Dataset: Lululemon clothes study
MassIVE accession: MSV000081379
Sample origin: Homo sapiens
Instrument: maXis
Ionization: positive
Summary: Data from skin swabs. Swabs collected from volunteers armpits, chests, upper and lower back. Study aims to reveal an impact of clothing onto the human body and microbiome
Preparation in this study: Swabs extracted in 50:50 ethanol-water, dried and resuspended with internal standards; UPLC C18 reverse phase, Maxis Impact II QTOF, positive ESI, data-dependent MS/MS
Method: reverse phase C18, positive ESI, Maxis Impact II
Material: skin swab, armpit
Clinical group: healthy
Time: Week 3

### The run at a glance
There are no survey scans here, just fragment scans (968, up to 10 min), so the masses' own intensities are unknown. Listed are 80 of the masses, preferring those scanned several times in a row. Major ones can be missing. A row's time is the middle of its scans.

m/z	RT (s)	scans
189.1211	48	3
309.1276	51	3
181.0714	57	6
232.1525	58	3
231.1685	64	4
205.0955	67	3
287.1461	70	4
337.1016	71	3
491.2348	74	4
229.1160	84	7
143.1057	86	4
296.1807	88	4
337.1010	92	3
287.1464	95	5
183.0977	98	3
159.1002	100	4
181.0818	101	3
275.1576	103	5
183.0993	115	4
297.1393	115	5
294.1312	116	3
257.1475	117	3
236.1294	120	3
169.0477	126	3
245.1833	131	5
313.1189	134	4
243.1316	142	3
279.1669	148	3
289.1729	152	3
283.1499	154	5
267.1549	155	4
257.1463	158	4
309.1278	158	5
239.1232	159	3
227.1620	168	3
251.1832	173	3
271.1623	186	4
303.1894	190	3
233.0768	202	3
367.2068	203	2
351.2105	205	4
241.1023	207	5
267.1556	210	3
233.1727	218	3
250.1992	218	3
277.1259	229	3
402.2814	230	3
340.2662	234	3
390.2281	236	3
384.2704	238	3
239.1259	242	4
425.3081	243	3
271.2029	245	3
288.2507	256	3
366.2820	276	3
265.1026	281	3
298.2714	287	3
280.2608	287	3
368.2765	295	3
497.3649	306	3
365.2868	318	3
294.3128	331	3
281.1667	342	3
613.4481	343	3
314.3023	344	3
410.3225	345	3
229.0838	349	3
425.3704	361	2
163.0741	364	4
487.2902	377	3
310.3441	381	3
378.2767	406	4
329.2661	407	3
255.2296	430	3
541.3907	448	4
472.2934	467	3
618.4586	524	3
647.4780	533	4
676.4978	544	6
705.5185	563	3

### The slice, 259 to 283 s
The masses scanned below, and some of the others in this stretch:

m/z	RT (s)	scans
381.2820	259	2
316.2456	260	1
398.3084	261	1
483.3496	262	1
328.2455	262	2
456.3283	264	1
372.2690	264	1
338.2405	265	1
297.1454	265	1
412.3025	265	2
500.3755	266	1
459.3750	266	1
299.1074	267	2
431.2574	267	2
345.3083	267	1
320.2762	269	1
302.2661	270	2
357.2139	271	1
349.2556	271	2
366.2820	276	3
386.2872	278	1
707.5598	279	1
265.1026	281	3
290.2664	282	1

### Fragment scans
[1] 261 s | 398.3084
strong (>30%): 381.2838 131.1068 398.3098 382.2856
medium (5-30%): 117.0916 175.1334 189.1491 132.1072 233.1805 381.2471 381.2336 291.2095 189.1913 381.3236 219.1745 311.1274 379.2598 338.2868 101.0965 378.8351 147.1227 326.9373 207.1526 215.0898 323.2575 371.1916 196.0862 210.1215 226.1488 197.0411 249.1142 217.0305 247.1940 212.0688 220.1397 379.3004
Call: Neutral losses: NH3 to 381.2838. No confident formula. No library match.

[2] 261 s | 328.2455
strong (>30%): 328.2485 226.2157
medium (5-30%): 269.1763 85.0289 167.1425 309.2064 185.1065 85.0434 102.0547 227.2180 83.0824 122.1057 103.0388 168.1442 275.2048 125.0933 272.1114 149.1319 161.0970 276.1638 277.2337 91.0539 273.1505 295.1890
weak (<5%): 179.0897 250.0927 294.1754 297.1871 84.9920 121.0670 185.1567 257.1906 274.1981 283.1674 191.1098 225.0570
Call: The ion is C18H34NO4+. A better scan would help confirm this.

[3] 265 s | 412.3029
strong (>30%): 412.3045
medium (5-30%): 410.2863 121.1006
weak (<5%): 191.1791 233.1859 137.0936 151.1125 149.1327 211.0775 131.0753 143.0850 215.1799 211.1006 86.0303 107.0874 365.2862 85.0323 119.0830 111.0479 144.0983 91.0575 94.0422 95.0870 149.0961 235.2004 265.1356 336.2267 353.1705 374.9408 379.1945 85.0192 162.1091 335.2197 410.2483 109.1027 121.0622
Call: Tentative composition C23H42NO5+. A better scan would help confirm this.

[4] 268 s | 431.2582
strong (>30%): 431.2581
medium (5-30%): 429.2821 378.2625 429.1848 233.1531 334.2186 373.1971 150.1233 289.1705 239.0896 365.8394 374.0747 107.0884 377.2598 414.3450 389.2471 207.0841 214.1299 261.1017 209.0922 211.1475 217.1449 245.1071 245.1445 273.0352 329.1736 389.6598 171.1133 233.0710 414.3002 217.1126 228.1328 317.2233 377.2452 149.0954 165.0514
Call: Neutral losses: C2H2O to 389.2471. No confident formula. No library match.

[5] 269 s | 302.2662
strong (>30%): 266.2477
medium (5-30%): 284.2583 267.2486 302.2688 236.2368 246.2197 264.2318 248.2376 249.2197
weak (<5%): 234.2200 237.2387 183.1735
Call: A weak lead: SPB 17:1;O3, C17H35NO3, [M+H]+.
Peaks:
  302.2688: precursor
  284.2583: C17H34NO2+ (H2O lost)
  266.2477: C17H32NO+ (2 H2O lost)
  249.2197: C17H29O+ (2 H2O + NH3 lost)
  248.2376: C17H30N+ (3 H2O lost)
  236.2368: C16H30N+
  234.2200: C16H28N+
  183.1735: C12H23O+

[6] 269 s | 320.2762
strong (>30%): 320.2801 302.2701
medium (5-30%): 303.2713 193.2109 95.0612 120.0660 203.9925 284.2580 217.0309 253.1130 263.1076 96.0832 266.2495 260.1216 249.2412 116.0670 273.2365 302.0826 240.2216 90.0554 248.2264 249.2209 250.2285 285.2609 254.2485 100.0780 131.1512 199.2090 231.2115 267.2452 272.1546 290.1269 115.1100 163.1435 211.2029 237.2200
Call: Neutral losses: 2 H2O to 284.2580. Low-mass fragments fit 95.0612 C5H7N2+, 90.0554 C3H8NO2+. No confident formula. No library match.

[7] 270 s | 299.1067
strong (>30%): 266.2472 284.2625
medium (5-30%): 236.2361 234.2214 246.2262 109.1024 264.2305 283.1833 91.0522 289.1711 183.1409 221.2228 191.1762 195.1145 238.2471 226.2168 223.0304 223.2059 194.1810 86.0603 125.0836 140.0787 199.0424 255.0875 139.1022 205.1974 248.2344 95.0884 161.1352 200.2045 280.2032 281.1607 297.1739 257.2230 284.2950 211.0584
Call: Low-mass fragments fit 109.1024 C8H13+, 86.0603 C4H8NO+. No confident formula. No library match.

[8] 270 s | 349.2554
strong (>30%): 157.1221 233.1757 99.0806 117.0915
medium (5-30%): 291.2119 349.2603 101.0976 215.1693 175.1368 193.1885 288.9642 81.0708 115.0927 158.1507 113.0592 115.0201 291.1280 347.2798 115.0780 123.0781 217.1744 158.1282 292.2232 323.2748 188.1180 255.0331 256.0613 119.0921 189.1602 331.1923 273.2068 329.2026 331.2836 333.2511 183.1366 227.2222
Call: The ion is C18H37O6+. A better scan would help confirm this.
Peaks:
  349.2603: precursor
  273.2068: C15H29O4+ (C3H8O2 lost)
  233.1757: C12H25O4+
  183.1366: C11H19O2+
  157.1221: C9H17O2+
  117.0915: C6H13O2+
  113.0592: C6H9O2+
  101.0976: C6H13O+
  99.0806: C6H11O+
  81.0708: C6H9+

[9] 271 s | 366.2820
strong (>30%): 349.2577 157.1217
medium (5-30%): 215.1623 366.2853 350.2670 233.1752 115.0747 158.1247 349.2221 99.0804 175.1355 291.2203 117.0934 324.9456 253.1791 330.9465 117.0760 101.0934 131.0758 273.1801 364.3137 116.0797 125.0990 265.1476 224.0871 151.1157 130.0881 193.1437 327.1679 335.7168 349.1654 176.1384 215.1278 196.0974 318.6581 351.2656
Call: Ion C18H40NO6+, likely [M+NH4]+ of C18H36O6; structure open.
Peaks:
  366.2853: precursor
  349.2577: C18H37O6+ (NH3 lost)
  253.1791: C15H25O3+
  233.1752: C12H25O4+
  193.1437: C9H21O4+
  157.1217: C9H17O2+
  115.0747: C6H11O2+
  99.0804: C6H11O+
Chance of each structure for C18H36O6 [M+NH4]+:
  0.08 CC1COC(C)COC(C)COC(C)COC(C)COC(C)CO1
  0.04 1,5,9,13,17,21-hexaoxacyclotetracosane, C1COCCCOCCCOCCCOCCCOCCCOC1
  0.03 C=CCOCC(C)OCC(C)OCC(C)OCC(C)OCC(C)O
  0.85 something else

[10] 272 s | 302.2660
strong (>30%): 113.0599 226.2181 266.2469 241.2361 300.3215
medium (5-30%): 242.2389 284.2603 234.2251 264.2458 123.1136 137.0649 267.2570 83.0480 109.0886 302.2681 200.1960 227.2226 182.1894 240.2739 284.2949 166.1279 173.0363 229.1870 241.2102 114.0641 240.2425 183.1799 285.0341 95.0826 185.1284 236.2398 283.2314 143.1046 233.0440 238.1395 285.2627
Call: Tentative composition C17H36NO3+. A better scan would help confirm this.
Peaks:
  302.2681: precursor
  284.2603: C17H34NO2+ (H2O lost)
  266.2469: C17H32NO+ (2 H2O lost)
  236.2398: C16H30N+
  226.2181: C14H28NO+ (C3H8O2 lost)
  182.1894: C12H24N+
  113.0599: C6H9O2+
  83.0480: C5H7O+

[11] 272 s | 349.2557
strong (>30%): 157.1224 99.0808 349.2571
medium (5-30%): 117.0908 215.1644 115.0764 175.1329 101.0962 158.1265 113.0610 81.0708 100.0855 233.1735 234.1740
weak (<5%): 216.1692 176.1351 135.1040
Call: Appears at about the same time as scan 9, and together they fit one molecule, C18H36O6, as [M+NH4]+ there and [M+H]+ here. The ion is then C18H37O6+.
Peaks:
  349.2571: precursor
  233.1735: C12H25O4+
  215.1644: C12H23O3+
  175.1329: C9H19O3+
  157.1224: C9H17O2+
  117.0908: C6H13O2+
  115.0764: C6H11O2+
  113.0610: C6H9O2+
  101.0962: C6H13O+
  99.0808: C6H11O+
  81.0708: C6H9+

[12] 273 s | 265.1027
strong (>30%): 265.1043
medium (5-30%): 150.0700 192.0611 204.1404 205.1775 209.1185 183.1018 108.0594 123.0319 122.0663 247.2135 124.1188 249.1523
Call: Tentative composition C12H18NaO5+. Another ion of the same compound would help confirm this.

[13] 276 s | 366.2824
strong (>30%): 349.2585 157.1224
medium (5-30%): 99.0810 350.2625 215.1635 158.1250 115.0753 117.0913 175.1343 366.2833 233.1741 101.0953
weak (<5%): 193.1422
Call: Ion C18H40NO6+, likely [M+NH4]+ of C18H36O6; structure open.
Peaks:
  366.2833: precursor
  349.2585: C18H37O6+ (NH3 lost)
  233.1741: C12H25O4+
  193.1422: C9H21O4+
  175.1343: C9H19O3+
  157.1224: C9H17O2+
  117.0913: C6H13O2+
  115.0753: C6H11O2+
  101.0953: C6H13O+
  99.0810: C6H11O+
Chance of each structure for C18H36O6 [M+NH4]+:
  0.08 CC1COC(C)COC(C)COC(C)COC(C)COC(C)CO1
  0.04 1,5,9,13,17,21-hexaoxacyclotetracosane, C1COCCCOCCCOCCCOCCCOCCCOC1
  0.03 C=CCOCC(C)OCC(C)OCC(C)OCC(C)OCC(C)O
  0.85 something else

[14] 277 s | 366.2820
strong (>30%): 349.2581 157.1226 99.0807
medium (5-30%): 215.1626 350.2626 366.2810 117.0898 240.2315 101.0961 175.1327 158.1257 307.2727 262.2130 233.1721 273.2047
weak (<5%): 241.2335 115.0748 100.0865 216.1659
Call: Ion C18H40NO6+, likely [M+NH4]+ of C18H36O6; structure open.
Peaks:
  366.2810: precursor
  349.2581: C18H37O6+ (NH3 lost)
  273.2047: C15H29O4+
  240.2315: C15H30NO+
  233.1721: C12H25O4+
  175.1327: C9H19O3+
  157.1226: C9H17O2+
  117.0898: C6H13O2+
  115.0748: C6H11O2+
  101.0961: C6H13O+
  99.0807: C6H11O+
Chance of each structure for C18H36O6 [M+NH4]+:
  0.08 CC1COC(C)COC(C)COC(C)COC(C)COC(C)CO1
  0.04 1,5,9,13,17,21-hexaoxacyclotetracosane, C1COCCCOCCCOCCCOCCCOCCCOC1
  0.03 C=CCOCC(C)OCC(C)OCC(C)OCC(C)OCC(C)O
  0.85 something else

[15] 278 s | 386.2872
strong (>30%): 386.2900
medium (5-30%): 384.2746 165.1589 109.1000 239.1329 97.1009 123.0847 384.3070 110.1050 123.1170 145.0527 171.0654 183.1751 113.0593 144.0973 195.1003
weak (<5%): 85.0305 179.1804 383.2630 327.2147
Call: Neutral losses: C3H9N to 327.2147. Low-mass fragments fit 97.1009 C7H13+. No confident formula. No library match.

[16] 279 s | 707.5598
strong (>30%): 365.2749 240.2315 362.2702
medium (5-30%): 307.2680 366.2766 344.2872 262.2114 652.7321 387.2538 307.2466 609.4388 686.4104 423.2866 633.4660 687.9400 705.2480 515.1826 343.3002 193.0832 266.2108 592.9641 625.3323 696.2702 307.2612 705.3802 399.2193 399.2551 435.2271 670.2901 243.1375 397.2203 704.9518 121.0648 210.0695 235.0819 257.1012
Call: The ion is C38H76N4NaO6+. A better scan would help confirm this.
Peaks:
  423.2866: C21H40N2NaO5+
  399.2551: C17H36N4NaO5+
  399.2193: C16H32N4NaO6+
  344.2872: C18H38N3O3+
  307.2680: C14H35N4O3+
  240.2315: C15H30NO+
  121.0648: C8H9O+

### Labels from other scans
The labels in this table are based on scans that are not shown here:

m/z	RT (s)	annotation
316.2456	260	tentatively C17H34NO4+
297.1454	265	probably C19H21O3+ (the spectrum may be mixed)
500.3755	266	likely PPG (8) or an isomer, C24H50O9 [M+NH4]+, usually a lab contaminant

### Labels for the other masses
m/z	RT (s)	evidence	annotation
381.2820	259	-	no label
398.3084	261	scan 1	no label
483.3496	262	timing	probably [M+H]+ of the molecule that gives 500.3755 (likely PPG (8) or an isomer), usually a lab contaminant
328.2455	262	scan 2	probably C18H34NO4+
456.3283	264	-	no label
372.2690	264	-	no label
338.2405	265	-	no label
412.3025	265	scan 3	tentatively C23H42NO5+
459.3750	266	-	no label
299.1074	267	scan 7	no label
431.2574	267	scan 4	no label
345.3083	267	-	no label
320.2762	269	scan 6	no label
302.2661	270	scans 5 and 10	tentatively SPB 17:1;O3, C17H35NO3 [M+H]+
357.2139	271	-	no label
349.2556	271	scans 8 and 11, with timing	probably [M+H]+ of the molecule that gives 366.2820 (C18H36O6)
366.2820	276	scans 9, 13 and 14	probably C18H36O6 [M+NH4]+
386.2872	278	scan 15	no label
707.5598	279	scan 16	probably C38H76N4NaO6+
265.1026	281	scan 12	tentatively C12H18NaO5+
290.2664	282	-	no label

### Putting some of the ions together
- At 266 s, 2 masses probably come from one molecule, likely PPG (8) or an isomer (C24H50O9), usually a lab contaminant: 500.3755 [M+NH4]+ and 483.3496 [M+H]+.
- At 276 s, 2 masses probably come from one molecule, C18H36O6: 366.2820 [M+NH4]+ and 349.2556 [M+H]+.